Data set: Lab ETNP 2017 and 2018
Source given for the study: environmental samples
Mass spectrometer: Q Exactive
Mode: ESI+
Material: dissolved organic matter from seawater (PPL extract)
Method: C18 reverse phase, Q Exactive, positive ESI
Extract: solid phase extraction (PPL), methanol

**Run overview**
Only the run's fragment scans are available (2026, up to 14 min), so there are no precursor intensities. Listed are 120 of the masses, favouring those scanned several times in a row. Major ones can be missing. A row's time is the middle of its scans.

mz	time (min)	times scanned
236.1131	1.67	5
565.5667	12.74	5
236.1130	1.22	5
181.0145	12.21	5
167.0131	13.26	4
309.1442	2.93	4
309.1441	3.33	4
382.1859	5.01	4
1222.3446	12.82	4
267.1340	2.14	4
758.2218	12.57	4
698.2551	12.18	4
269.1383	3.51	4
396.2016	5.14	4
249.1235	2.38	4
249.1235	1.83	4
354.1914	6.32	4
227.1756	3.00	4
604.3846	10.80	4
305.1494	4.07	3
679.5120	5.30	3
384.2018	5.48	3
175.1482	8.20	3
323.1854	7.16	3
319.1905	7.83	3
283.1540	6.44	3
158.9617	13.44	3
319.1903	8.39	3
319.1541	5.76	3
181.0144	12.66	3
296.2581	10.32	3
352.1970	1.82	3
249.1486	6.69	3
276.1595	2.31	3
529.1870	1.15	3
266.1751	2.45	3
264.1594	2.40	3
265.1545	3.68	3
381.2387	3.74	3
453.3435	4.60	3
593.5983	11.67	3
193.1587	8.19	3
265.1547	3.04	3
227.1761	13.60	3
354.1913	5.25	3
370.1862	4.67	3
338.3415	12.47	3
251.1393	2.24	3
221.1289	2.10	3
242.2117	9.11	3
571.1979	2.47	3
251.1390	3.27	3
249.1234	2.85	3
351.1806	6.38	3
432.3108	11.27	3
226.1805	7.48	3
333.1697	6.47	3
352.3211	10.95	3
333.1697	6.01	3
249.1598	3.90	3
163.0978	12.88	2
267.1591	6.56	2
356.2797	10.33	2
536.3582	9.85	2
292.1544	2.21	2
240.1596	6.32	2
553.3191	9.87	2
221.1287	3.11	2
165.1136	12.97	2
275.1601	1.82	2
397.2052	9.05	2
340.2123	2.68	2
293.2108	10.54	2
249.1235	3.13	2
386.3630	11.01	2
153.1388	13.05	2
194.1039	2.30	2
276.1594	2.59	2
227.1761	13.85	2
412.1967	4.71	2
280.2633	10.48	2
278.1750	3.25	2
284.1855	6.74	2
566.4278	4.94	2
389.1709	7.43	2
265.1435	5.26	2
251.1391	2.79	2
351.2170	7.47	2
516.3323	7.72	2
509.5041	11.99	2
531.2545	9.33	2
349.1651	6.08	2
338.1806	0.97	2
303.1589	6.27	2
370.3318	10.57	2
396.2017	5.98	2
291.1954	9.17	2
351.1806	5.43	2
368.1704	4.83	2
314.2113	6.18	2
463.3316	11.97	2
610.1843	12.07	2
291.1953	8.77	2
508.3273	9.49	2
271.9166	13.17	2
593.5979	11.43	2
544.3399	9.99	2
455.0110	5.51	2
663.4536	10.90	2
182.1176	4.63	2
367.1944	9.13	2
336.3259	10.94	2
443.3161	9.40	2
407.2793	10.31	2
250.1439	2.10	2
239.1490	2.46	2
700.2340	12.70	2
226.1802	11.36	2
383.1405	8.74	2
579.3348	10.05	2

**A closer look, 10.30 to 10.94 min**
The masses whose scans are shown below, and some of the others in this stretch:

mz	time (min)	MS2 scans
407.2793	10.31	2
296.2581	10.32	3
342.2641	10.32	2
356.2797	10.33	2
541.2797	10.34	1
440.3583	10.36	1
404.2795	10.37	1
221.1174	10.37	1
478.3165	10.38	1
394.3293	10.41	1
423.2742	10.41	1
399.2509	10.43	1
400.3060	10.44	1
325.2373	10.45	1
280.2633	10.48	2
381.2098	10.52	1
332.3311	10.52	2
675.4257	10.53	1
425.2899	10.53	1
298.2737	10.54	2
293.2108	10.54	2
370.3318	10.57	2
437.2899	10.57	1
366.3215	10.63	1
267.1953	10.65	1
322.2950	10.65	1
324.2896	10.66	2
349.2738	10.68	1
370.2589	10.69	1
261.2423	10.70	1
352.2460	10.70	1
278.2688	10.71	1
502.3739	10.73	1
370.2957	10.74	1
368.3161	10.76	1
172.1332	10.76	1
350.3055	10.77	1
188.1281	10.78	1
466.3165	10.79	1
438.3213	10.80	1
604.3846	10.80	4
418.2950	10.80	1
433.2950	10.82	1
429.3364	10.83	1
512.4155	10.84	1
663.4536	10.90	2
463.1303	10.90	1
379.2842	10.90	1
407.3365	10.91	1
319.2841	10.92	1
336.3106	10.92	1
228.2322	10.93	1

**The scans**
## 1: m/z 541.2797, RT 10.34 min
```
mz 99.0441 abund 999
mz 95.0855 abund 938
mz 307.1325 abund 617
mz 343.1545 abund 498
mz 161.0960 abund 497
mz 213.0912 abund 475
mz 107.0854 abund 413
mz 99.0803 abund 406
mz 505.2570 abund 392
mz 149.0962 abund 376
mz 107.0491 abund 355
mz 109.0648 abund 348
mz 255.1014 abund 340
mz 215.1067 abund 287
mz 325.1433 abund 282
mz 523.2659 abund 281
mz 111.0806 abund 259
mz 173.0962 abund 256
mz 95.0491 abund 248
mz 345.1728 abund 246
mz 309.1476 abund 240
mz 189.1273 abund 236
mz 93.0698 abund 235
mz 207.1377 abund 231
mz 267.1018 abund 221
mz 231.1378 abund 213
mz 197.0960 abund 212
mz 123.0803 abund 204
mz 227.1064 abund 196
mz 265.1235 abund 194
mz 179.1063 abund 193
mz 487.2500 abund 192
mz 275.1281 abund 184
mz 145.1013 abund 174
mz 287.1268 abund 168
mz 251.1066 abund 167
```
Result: Ion formula C31H41O8+; adduct and structure open. Confidence 0.99.
Peak assignments:
93.0698 C7H9+
95.0491 C6H7O+
95.0855 C7H11+
99.0441 C5H7O2+
99.0803 C6H11O+
107.0491 C7H7O+
107.0854 C8H11+
109.0648 C7H9O+
111.0806 C7H11O+
123.0803 C8H11O+
149.0962 C10H13O+
161.0960 C11H13O+
173.0962 C12H13O+
179.1063 C11H15O2+
189.1273 C13H17O+
197.0960 C14H13O+
207.1377 C13H19O2+
213.0912 C14H13O2+
215.1067 C14H15O2+
227.1064 C15H15O2+
231.1378 C15H19O2+
251.1066 C17H15O2+
255.1014 C16H15O3+
267.1018 C17H15O3+
275.1281 C16H19O4+
287.1268 C17H19O4+
307.1325 C20H19O3+
309.1476 C20H21O3+
325.1433 C20H21O4+
343.1545 C20H23O5+ (loss of C11H18O3)
505.2570 C31H37O6+ (loss of 2 H2O)

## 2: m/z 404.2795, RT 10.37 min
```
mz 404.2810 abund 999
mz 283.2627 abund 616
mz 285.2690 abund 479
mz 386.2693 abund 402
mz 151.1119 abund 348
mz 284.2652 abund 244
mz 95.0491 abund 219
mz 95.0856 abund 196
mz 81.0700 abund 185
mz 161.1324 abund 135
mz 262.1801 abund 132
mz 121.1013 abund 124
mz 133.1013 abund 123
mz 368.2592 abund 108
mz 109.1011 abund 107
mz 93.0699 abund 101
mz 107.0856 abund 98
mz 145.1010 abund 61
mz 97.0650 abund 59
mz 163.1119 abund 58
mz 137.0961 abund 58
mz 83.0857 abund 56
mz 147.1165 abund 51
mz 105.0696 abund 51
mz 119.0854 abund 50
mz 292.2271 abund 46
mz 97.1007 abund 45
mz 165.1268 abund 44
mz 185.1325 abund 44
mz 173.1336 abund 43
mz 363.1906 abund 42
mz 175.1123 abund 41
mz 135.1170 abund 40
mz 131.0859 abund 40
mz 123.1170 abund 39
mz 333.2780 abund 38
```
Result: Ion formula C24H38NO4+; adduct and structure open. Confidence 0.97.
Peak assignments:
81.0700 C6H9+
83.0857 C6H11+
93.0699 C7H9+
95.0491 C6H7O+
95.0856 C7H11+
97.0650 C6H9O+
97.1007 C7H13+
105.0696 C8H9+
107.0856 C8H11+
109.1011 C8H13+
119.0854 C9H11+
123.1170 C9H15+
131.0859 C10H11+
135.1170 C10H15+
137.0961 C9H13O+
147.1165 C11H15+
151.1119 C10H15O+
161.1324 C12H17+
163.1119 C11H15O+
165.1268 C11H17O+
175.1123 C12H15O+
185.1325 C14H17+
262.1801 C16H24NO2+ (loss of C8H14O2)
283.2627 C18H35O2+ (loss of C6H3NO2)
292.2271 C18H30NO2+ (loss of C6H8O2)
333.2780 C22H37O2+ (loss of C2HNO2)
368.2592 C24H34NO2+ (loss of 2 H2O)
386.2693 C24H36NO3+ (loss of H2O)
404.2810 C24H38NO4+ (precursor)

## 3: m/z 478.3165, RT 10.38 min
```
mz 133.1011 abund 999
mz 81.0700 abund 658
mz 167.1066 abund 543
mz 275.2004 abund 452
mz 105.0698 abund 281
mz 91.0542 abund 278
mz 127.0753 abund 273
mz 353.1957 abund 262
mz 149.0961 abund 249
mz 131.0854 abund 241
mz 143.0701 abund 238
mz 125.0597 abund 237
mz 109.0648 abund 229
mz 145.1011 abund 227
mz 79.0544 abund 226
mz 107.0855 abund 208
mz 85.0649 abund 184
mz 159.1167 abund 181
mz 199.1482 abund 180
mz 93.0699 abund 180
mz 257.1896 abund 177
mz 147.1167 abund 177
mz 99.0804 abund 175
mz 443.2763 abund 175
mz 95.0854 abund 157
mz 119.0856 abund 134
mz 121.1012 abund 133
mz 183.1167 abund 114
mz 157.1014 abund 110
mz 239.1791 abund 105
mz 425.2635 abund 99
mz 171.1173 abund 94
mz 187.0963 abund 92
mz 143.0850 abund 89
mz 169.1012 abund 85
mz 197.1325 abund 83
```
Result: Ion formula C27H44NO6+; adduct and structure open. Confidence 0.99.
Peak assignments:
79.0544 C6H7+
81.0700 C6H9+
85.0649 C5H9O+
91.0542 C7H7+
93.0699 C7H9+
95.0854 C7H11+
99.0804 C6H11O+
105.0698 C8H9+
107.0855 C8H11+
109.0648 C7H9O+
119.0856 C9H11+
125.0597 C7H9O2+
127.0753 C7H11O2+
131.0854 C10H11+
143.0701 C7H11O3+
143.0850 C11H11+
147.1167 C11H15+
149.0961 C10H13O+
157.1014 C12H13+
159.1167 C12H15+
167.1066 C10H15O2+
169.1012 C13H13+
171.1173 C13H15+
183.1167 C14H15+
187.0963 C9H15O4+
197.1325 C15H17+
199.1482 C15H19+
239.1791 C18H23+
257.1896 C18H25O+
275.2004 C18H27O2+
353.1957 C19H29O6+ (loss of C8H15N)

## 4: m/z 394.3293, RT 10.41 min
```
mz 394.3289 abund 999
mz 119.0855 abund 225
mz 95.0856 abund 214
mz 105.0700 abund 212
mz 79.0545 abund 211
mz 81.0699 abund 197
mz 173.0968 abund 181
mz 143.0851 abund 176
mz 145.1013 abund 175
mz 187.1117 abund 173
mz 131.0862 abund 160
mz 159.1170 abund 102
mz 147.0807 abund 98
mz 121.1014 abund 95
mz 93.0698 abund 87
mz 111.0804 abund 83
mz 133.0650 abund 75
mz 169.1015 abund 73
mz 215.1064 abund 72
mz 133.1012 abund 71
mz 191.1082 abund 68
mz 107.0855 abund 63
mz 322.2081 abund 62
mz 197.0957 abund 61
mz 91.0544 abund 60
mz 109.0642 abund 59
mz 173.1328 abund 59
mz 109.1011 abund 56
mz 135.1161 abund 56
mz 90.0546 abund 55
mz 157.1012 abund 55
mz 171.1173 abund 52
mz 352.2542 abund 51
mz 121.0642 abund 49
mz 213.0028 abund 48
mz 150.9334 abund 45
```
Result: Ion formula C22H45NNaO3+; adduct and structure open. Another ion of the same compound would help confirm this. Confidence 0.95.
Peak assignments:
79.0545 C6H7+
81.0699 C6H9+
90.0546 C3H8NO2+
91.0544 C7H7+
93.0698 C7H9+
95.0856 C7H11+
105.0700 C8H9+
107.0855 C8H11+
109.0642 C7H9O+
109.1011 C8H13+
111.0804 C7H11O+
119.0855 C9H11+
121.0642 C8H9O+
131.0862 C10H11+
135.1161 C10H15+
159.1170 C12H15+
173.1328 C13H17+
394.3289 C22H45NNaO3+ (precursor)

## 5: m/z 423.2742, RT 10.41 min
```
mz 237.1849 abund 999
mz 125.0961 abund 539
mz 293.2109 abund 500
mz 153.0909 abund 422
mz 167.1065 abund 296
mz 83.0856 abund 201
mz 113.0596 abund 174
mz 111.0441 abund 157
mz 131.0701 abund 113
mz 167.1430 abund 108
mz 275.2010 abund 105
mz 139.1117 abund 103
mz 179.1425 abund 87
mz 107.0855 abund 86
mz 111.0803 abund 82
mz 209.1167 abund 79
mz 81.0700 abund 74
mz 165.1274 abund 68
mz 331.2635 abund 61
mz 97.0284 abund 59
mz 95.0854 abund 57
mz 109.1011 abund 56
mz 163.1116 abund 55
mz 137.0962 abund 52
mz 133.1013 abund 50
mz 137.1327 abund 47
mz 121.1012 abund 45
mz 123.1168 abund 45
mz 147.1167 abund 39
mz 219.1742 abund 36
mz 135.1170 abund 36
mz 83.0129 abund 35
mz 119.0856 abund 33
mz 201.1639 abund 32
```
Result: Ion formula C24H39O6+; adduct and structure open. Confidence 0.93.
Peak assignments:
81.0700 C6H9+
83.0856 C6H11+
95.0854 C7H11+
97.0284 C5H5O2+
107.0855 C8H11+
109.1011 C8H13+
111.0441 C6H7O2+
111.0803 C7H11O+
113.0596 C6H9O2+
123.1168 C9H15+
125.0961 C8H13O+
131.0701 C6H11O3+
137.0962 C9H13O+
137.1327 C10H17+
139.1117 C9H15O+
153.0909 C9H13O2+
163.1116 C11H15O+
165.1274 C11H17O+
167.1065 C10H15O2+
167.1430 C11H19O+
179.1425 C12H19O+
209.1167 C12H17O3+
237.1849 C15H25O2+ (loss of C9H14O4)
275.2010 C18H27O2+ (loss of C6H12O4)
293.2109 C18H29O3+ (loss of C6H10O3)
331.2635 C22H35O2+ (loss of C2H4O4)

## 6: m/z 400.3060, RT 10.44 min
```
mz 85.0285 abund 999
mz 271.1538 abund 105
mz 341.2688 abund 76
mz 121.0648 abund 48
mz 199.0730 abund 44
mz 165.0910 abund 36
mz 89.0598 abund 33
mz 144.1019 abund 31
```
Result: acylcarnitine; CAR 15:1;O; C22H41NO5; [M+H]+.
Peak assignments:
85.0285 C4H5O2+
121.0648 C8H9O+
271.1538 C14H23O5+ (loss of C8H19N)
341.2688 C20H37O4+ (loss of C2H5NO)

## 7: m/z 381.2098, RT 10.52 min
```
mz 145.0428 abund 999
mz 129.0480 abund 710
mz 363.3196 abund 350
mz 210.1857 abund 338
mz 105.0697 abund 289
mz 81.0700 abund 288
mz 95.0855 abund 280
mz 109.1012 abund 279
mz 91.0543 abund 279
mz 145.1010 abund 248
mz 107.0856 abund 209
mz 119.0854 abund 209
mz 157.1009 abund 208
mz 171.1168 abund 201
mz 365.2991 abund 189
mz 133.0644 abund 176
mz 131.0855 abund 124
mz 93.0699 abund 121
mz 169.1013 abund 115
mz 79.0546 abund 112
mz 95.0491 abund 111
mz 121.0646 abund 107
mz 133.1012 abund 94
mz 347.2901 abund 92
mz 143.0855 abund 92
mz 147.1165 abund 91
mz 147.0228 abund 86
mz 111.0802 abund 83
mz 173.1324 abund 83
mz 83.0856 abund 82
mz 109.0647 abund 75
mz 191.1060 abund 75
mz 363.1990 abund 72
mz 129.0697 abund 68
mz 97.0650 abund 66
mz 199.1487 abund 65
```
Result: Fragments with one fitting formula: 173.1324 C13H17+, 171.1168 C13H15+, 169.1013 C13H13+, 157.1009 C12H13+, 147.1165 C11H15+, 143.0855 C11H11+, 133.0644 C9H9O+, 131.0855 C10H11+, 129.0697 C10H9+, 121.0646 C8H9O+, 119.0854 C9H11+, 111.0802 C7H11O+, 109.1012 C8H13+, 109.0647 C7H9O+, 107.0856 C8H11+, 105.0697 C8H9+, 97.0650 C6H9O+, 95.0855 C7H11+, 95.0491 C6H7O+, 93.0699 C7H9+, 91.0543 C7H7+, 83.0856 C6H11+, 81.0700 C6H9+, 79.0546 C6H7+.

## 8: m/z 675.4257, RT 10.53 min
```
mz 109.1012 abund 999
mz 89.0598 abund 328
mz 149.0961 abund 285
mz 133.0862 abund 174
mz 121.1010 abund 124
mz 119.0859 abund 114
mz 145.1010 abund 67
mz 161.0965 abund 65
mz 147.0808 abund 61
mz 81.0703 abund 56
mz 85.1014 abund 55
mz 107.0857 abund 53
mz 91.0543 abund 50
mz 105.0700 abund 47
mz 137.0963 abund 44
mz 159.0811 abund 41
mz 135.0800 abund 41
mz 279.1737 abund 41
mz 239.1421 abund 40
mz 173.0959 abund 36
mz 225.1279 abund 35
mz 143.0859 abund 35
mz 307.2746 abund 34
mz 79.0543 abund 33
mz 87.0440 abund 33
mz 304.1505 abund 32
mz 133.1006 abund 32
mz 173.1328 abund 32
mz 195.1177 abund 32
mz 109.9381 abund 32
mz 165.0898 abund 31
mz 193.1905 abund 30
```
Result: [M+H]+ of C42H58O7; a weak lead is CC(=O)OC1CC(C)(C)C(=C=CC(=CC=CC(C)=CC=CC=C(C)C=CC=C(C)C(=O)CC23OC2(C)CC(O)CC3(C)C)CO)C(C)(O)C1 or something close to it. Confidence 0.52. Likely class: Prenol lipids.
Structure candidates for C42H58O7 [M+H]+, most likely first:
CC(=O)OC1CC(C)(C)C(=C=CC(=CC=CC(C)=CC=CC=C(C)C=CC=C(C)C(=O)CC23OC2(C)CC(O)CC3(C)C)CO)C(C)(O)C1, p=26%
CC(=O)OC1CC(C)(C)C(=C2OC2C(C)=CC=CC(C)=CC=CC=C(C)C=CC=C(C)C(=O)CC23OC2(C)CC(O)CC3(C)C)C(C)(O)C1, p=4%
other, p=70%
Peak assignments:
81.0703 C6H9+
85.1014 C6H13+
91.0543 C7H7+
105.0700 C8H9+
107.0857 C8H11+
109.1012 C8H13+
119.0859 C9H11+
135.0800 C9H11O+
137.0963 C9H13O+
147.0808 C10H11O+
149.0961 C10H13O+
159.0811 C11H11O+
161.0965 C11H13O+
239.1421 C17H19O+
279.1737 C20H23O+

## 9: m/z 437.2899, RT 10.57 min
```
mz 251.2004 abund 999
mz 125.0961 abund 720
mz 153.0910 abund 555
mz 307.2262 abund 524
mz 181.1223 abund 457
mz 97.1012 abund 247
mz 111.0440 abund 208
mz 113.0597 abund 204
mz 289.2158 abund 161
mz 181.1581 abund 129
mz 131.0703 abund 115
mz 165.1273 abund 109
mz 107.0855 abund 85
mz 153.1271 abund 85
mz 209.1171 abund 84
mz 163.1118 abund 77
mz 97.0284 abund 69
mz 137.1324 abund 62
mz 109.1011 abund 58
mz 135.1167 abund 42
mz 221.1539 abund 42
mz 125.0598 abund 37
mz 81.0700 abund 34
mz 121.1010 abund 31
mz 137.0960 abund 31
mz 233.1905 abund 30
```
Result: Ion formula C25H41O6+; adduct and structure open. Confidence 0.97.
Peak assignments:
97.0284 C5H5O2+
97.1012 C7H13+
107.0855 C8H11+
109.1011 C8H13+
111.0440 C6H7O2+
113.0597 C6H9O2+
125.0961 C8H13O+
131.0703 C6H11O3+
135.1167 C10H15+
137.1324 C10H17+
153.0910 C9H13O2+
153.1271 C10H17O+
163.1118 C11H15O+
165.1273 C11H17O+
181.1223 C11H17O2+
181.1581 C12H21O+
209.1171 C12H17O3+
221.1539 C14H21O2+
251.2004 C16H27O2+ (loss of C9H14O4)
289.2158 C19H29O2+ (loss of C6H12O4)
307.2262 C19H31O3+ (loss of C6H10O3)

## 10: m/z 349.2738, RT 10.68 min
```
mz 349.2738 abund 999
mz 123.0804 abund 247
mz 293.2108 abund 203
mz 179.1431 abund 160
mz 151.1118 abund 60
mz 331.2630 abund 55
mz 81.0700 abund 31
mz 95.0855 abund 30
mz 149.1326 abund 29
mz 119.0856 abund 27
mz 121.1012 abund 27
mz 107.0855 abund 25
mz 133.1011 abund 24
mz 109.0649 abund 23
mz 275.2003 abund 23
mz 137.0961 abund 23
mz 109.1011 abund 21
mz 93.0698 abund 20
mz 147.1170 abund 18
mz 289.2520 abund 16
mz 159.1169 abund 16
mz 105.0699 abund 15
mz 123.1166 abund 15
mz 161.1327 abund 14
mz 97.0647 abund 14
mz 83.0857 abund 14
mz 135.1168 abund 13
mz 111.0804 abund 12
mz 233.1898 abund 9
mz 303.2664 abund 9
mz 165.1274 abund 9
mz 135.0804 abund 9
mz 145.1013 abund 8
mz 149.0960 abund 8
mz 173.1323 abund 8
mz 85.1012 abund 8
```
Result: Likely formula C22H36O3 ([M+H]+, ion C22H37O3+). Confidence 0.81.
Peak assignments:
81.0700 C6H9+
83.0857 C6H11+
93.0698 C7H9+
95.0855 C7H11+
97.0647 C6H9O+
105.0699 C8H9+
107.0855 C8H11+
109.0649 C7H9O+
109.1011 C8H13+
111.0804 C7H11O+
119.0856 C9H11+
123.0804 C8H11O+
123.1166 C9H15+
135.1168 C10H15+
137.0961 C9H13O+
147.1170 C11H15+
149.1326 C11H17+
151.1118 C10H15O+ (loss of C12H22O2)
159.1169 C12H15+ (loss of C10H22O3)
161.1327 C12H17+ (loss of C10H20O3)
179.1431 C12H19O+ (loss of C10H18O2)
275.2003 C18H27O2+ (loss of C4H10O)
289.2520 C20H33O+ (loss of C2H4O2)
293.2108 C18H29O3+ (loss of C4H8)
331.2630 C22H35O2+ (loss of H2O)
349.2738 C22H37O3+ (precursor)

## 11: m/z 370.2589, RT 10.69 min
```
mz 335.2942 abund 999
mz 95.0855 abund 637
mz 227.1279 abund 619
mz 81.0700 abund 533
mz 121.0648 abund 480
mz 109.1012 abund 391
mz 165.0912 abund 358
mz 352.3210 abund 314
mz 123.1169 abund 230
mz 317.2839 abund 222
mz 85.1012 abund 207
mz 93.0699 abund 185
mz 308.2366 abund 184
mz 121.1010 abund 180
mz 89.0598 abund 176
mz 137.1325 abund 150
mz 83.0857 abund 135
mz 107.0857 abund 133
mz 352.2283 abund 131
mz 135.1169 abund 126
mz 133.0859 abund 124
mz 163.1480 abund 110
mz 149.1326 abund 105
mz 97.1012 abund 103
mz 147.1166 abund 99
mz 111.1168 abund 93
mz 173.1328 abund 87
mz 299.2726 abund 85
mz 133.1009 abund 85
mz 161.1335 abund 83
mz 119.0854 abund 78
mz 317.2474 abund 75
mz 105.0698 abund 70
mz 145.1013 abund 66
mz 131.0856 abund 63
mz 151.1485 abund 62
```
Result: Best ion formula, uncertain: C20H36NO5+. Confidence 0.83.
Peak assignments:
81.0700 C6H9+
83.0857 C6H11+
85.1012 C6H13+
93.0699 C7H9+
95.0855 C7H11+
97.1012 C7H13+
105.0698 C8H9+
107.0857 C8H11+
109.1012 C8H13+
111.1168 C8H15+
119.0854 C9H11+
121.0648 C8H9O+
123.1169 C9H15+
131.0856 C10H11+
135.1169 C10H15+
137.1325 C10H17+
147.1166 C11H15+
149.1326 C11H17+
151.1485 C11H19+
163.1480 C12H19+
165.0912 C10H13O2+
173.1328 C13H17+
227.1279 C12H19O4+ (loss of C8H17NO)

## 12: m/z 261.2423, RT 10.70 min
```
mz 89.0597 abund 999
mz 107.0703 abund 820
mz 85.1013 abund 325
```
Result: Ion formula C15H33O3+; adduct and structure open. Confidence 1.00. Likely class: Organooxygen compounds.
Peak assignments:
85.1013 C6H13+ (loss of C9H20O3)
107.0703 C4H11O3+ (loss of C11H22)

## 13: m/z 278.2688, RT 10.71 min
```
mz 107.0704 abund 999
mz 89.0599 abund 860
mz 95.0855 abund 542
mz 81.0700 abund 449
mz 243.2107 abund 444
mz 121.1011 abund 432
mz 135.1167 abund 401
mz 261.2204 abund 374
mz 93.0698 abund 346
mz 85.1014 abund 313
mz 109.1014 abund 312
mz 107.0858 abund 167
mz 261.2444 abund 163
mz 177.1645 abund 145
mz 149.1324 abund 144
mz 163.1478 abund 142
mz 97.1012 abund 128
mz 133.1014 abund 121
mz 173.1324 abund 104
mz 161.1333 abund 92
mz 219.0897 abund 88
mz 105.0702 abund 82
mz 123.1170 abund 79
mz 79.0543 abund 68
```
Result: [M+NH4]+ of C15H32O3; a weak lead is 2-(2-undecoxyethoxy)ethanol, CCCCCCCCCCCOCCOCCO or something close to it. Confidence 0.51.
Structure candidates for C15H32O3 [M+NH4]+, most likely first:
2-(2-undecoxyethoxy)ethanol, CCCCCCCCCCCOCCOCCO, p=32%
other, p=68%
Peak assignments:
79.0543 C6H7+
81.0700 C6H9+
85.1014 C6H13+
93.0698 C7H9+
95.0855 C7H11+
97.1012 C7H13+
107.0704 C4H11O3+ (loss of C11H25N)
107.0858 C8H11+
109.1014 C8H13+
123.1170 C9H15+
135.1167 C10H15+
149.1324 C11H17+

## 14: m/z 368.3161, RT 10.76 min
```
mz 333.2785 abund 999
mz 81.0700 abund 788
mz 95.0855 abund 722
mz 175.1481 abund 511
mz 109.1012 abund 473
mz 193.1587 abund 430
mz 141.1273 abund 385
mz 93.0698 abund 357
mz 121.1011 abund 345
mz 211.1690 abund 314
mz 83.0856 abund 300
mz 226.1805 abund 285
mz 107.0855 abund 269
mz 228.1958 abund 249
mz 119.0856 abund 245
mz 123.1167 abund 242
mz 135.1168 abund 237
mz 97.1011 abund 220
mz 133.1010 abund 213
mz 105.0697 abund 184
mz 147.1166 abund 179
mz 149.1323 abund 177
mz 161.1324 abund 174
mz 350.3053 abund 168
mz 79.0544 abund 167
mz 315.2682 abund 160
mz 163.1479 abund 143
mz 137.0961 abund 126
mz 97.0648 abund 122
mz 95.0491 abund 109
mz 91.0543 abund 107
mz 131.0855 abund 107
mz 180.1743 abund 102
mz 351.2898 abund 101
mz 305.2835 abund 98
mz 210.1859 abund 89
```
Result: A weak lead: FA 20:1 amide of glycine, C22H41NO3, [M+H]+. Confidence 0.54.
Peak assignments:
79.0544 C6H7+
81.0700 C6H9+
83.0856 C6H11+
91.0543 C7H7+
93.0698 C7H9+
95.0491 C6H7O+
95.0855 C7H11+
97.0648 C6H9O+
97.1011 C7H13+
105.0697 C8H9+
107.0855 C8H11+
109.1012 C8H13+
119.0856 C9H11+
123.1167 C9H15+
131.0855 C10H11+
135.1168 C10H15+
137.0961 C9H13O+
141.1273 C9H17O+
147.1166 C11H15+
149.1323 C11H17+
161.1324 C12H17+
163.1479 C12H19+
175.1481 C13H19+
180.1743 C12H22N+ (loss of C10H20O3)
193.1587 C13H21O+ (loss of C9H21NO2)
210.1859 C13H24NO+ (loss of C9H18O2)
211.1690 C13H23O2+ (loss of C9H19NO)
226.1805 C13H24NO2+ (loss of C9H18O)
228.1958 C13H26NO2+ (loss of C9H16O)
305.2835 C21H37O+ (loss of CH5NO2)
315.2682 C22H35O+ (loss of 2 H2O + NH3)
333.2785 C22H37O2+ (loss of H2O + NH3)
350.3053 C22H40NO2+ (loss of H2O)
351.2898 C22H39O3+ (loss of NH3)

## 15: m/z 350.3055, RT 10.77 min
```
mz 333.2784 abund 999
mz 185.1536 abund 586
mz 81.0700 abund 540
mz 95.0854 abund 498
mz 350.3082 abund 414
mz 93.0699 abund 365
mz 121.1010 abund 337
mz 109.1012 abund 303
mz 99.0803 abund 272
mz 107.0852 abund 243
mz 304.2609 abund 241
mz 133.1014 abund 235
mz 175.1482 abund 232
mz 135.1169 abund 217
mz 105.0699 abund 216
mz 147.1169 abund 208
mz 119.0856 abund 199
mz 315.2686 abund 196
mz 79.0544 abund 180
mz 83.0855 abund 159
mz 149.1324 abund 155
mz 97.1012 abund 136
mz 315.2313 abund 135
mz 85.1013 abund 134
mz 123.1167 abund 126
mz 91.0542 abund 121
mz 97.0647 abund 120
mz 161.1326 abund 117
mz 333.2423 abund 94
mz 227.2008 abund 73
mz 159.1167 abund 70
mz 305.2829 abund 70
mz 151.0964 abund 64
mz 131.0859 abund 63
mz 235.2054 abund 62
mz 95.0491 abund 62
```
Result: Appears at about the same time as scan 14, and the two masses fit one molecule, C22H41NO3, as [M+H]+ there and [M+H-H2O]+ here. So this ion is probably C22H40NO2+.
Peak assignments:
79.0544 C6H7+
81.0700 C6H9+
83.0855 C6H11+
85.1013 C6H13+
91.0542 C7H7+
93.0699 C7H9+
95.0491 C6H7O+
95.0854 C7H11+
97.0647 C6H9O+
97.1012 C7H13+
99.0803 C6H11O+
105.0699 C8H9+
107.0852 C8H11+
109.1012 C8H13+
119.0856 C9H11+
123.1167 C9H15+
131.0859 C10H11+
135.1169 C10H15+
147.1169 C11H15+
149.1324 C11H17+
159.1167 C12H15+
161.1326 C12H17+ (loss of C10H23NO2)
175.1482 C13H19+ (loss of C9H21NO2)
185.1536 C11H21O2+ (loss of C11H19N)
227.2008 C14H27O2+ (loss of C8H13N)
235.2054 C16H27O+ (loss of C6H13NO)
305.2829 C21H37O+ (loss of CH3NO)
315.2686 C22H35O+ (loss of H2O + NH3)
333.2784 C22H37O2+ (loss of NH3)
350.3082 C22H40NO2+ (precursor)

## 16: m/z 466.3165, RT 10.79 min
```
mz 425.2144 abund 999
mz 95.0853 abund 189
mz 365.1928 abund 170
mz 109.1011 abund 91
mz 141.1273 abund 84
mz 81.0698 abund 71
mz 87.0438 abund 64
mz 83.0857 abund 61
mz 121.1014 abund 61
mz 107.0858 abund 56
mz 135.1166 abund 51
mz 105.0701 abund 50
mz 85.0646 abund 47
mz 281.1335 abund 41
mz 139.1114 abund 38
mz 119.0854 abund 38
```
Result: Fragments with one fitting formula: 141.1273 C9H17O+, 135.1166 C10H15+, 109.1011 C8H13+, 107.0858 C8H11+, 105.0701 C8H9+, 95.0853 C7H11+, 87.0438 C4H7O2+, 83.0857 C6H11+, 81.0698 C6H9+.

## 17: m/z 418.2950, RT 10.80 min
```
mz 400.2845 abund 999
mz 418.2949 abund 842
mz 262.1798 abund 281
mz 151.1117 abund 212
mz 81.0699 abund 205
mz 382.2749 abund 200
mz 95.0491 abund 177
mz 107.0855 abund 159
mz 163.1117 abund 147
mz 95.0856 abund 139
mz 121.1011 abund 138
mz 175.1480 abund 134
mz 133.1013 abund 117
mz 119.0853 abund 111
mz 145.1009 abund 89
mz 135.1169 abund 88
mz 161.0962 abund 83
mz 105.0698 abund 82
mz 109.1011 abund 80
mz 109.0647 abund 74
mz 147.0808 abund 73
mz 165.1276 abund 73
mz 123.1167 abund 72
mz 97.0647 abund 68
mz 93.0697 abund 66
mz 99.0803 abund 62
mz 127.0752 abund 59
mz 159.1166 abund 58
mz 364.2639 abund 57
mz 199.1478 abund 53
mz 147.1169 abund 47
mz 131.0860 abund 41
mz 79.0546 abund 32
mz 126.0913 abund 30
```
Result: Ion formula C25H40NO4+; adduct and structure open. Confidence 1.00.
Peak assignments:
81.0699 C6H9+
93.0697 C7H9+
95.0491 C6H7O+
95.0856 C7H11+
97.0647 C6H9O+
99.0803 C6H11O+
105.0698 C8H9+
107.0855 C8H11+
109.0647 C7H9O+
109.1011 C8H13+
119.0853 C9H11+
123.1167 C9H15+
127.0752 C7H11O2+
131.0860 C10H11+
135.1169 C10H15+
147.0808 C10H11O+
147.1169 C11H15+
151.1117 C10H15O+
159.1166 C12H15+
161.0962 C11H13O+
163.1117 C11H15O+
165.1276 C11H17O+
175.1480 C13H19+
199.1478 C15H19+
262.1798 C16H24NO2+ (loss of C9H16O2)
364.2639 C25H34NO+ (loss of 3 H2O)
382.2749 C25H36NO2+ (loss of 2 H2O)
400.2845 C25H38NO3+ (loss of H2O)
418.2949 C25H40NO4+ (precursor)

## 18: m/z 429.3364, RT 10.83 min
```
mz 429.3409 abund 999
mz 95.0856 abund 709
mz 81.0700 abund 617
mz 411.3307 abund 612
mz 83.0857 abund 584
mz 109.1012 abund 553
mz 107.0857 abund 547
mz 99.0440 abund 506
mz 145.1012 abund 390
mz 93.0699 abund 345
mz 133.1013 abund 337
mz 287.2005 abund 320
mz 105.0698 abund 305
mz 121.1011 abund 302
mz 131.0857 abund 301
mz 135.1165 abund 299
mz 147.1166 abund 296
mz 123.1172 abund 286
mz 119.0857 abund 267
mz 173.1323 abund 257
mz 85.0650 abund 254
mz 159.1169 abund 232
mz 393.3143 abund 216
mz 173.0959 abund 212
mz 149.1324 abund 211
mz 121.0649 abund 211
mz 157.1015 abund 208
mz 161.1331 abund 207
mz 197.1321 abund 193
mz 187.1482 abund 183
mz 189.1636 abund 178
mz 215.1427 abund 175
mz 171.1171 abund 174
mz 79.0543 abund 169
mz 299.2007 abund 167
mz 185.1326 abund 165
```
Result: Losses from the precursor: 2 H2O to 393.3143. Fragments with one fitting formula: 173.1323 C13H17+, 171.1171 C13H15+, 159.1169 C12H15+, 157.1015 C12H13+, 149.1324 C11H17+, 147.1166 C11H15+, 135.1165 C10H15+, 131.0857 C10H11+, 123.1172 C9H15+, 121.0649 C8H9O+, 119.0857 C9H11+, 109.1012 C8H13+, 107.0857 C8H11+, 105.0698 C8H9+, 99.0440 C5H7O2+, 95.0856 C7H11+, 93.0699 C7H9+, 85.0650 C5H9O+, 83.0857 C6H11+, 81.0700 C6H9+, 79.0543 C6H7+.

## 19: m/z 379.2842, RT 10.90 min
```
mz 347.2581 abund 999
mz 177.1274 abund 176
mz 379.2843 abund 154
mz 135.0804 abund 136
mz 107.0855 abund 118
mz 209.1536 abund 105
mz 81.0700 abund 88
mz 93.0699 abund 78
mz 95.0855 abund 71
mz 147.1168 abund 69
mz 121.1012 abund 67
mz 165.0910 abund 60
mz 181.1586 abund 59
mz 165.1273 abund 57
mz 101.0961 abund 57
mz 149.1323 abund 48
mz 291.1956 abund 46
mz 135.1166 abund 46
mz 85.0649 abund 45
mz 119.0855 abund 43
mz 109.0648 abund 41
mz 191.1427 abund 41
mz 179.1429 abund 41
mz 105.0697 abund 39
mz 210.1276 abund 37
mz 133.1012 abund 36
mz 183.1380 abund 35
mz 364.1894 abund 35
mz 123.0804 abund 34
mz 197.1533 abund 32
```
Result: Ion formula C23H39O4+; adduct and structure open. Confidence 0.99.
Peak assignments:
81.0700 C6H9+
85.0649 C5H9O+
93.0699 C7H9+
95.0855 C7H11+
101.0961 C6H13O+
107.0855 C8H11+
109.0648 C7H9O+
119.0855 C9H11+
135.0804 C9H11O+
135.1166 C10H15+
147.1168 C11H15+
149.1323 C11H17+
165.0910 C10H13O2+
165.1273 C11H17O+
177.1274 C12H17O+
179.1429 C12H19O+
181.1586 C12H21O+ (loss of C11H18O3)
191.1427 C13H19O+ (loss of C10H20O3)
209.1536 C13H21O2+ (loss of C10H18O2)
291.1956 C18H27O3+ (loss of C5H12O)
347.2581 C22H35O3+ (loss of CH4O)
379.2843 C23H39O4+ (precursor)

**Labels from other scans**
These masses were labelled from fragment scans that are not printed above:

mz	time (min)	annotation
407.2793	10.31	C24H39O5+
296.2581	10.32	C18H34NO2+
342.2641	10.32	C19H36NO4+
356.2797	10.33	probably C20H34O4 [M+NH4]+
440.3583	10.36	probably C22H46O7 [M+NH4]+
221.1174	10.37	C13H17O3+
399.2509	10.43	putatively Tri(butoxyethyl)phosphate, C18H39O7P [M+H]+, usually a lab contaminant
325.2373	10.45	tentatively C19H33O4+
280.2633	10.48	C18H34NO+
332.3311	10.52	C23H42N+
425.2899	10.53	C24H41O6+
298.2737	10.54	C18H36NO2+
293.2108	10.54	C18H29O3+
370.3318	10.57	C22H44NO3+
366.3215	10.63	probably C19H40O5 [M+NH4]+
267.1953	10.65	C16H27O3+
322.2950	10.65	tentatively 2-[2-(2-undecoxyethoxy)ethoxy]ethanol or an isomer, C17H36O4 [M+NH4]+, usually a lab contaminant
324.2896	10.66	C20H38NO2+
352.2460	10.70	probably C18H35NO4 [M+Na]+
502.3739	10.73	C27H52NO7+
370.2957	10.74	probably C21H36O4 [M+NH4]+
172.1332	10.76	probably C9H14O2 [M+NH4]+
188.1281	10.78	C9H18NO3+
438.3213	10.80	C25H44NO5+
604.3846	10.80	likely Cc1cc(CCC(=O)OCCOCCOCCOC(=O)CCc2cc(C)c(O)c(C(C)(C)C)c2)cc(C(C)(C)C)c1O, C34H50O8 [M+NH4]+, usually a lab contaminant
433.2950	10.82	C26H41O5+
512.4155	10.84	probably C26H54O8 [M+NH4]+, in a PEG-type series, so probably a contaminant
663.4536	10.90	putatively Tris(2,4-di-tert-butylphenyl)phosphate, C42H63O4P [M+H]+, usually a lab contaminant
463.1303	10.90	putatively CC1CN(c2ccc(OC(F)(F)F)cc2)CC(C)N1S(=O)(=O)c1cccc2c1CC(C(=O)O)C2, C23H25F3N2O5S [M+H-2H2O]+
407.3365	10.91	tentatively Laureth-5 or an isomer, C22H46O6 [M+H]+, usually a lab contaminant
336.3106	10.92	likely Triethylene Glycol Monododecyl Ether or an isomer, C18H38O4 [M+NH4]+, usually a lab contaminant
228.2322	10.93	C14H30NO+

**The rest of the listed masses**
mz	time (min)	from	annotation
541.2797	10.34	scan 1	C31H41O8+
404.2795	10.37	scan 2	C24H38NO4+
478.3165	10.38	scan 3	C27H44NO6+
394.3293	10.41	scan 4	probably C22H45NNaO3+
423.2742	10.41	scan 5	C24H39O6+
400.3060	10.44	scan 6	CAR 15:1;O, C22H41NO5 [M+H]+
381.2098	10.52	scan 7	not assigned
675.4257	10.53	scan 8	tentatively CC(=O)OC1CC(C)(C)C(=C=CC(=CC=CC(C)=CC=CC=C(C)C=CC=C(C)C(=O)CC23OC2(C)CC(O)CC3(C)C)CO)C(C)(O)C1 or an isomer, C42H58O7 [M+H]+
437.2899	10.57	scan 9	C25H41O6+
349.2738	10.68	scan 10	probably C22H36O3 [M+H]+
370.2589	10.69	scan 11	tentatively C20H36NO5+
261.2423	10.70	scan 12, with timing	probably [M+H]+ of the molecule that gives 278.2688 (tentatively 2-(2-undecoxyethoxy)ethanol or an isomer), usually a lab contaminant
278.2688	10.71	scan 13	tentatively 2-(2-undecoxyethoxy)ethanol or an isomer, C15H32O3 [M+NH4]+, usually a lab contaminant
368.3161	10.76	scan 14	tentatively FA 20:1 amide of glycine, C22H41NO3 [M+H]+
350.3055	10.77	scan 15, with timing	probably [M+H-H2O]+ of the molecule that gives 368.3161 (tentatively FA 20:1 amide of glycine)
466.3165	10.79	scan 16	not assigned
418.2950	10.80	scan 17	C25H40NO4+
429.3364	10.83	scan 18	not assigned
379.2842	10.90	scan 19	C23H39O4+
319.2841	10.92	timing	probably [M+H]+ of the molecule that gives 336.3106 (likely Triethylene Glycol Monododecyl Ether or an isomer), usually a lab contaminant

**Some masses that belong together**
- At 10.71 min, 2 masses probably come from one molecule, tentatively 2-(2-undecoxyethoxy)ethanol or an isomer (C15H32O3), usually a lab contaminant: 278.2688 [M+NH4]+ and 261.2423 [M+H]+.
- At 10.76 min, 2 masses probably come from one molecule, tentatively FA 20:1 amide of glycine (C22H41NO3): 368.3161 [M+H]+ and 350.3055 [M+H-H2O]+.
- At 10.92 min, 2 masses probably come from one molecule, likely Triethylene Glycol Monododecyl Ether or an isomer (C18H38O4), usually a lab contaminant: 336.3106 [M+NH4]+ and 319.2841 [M+H]+.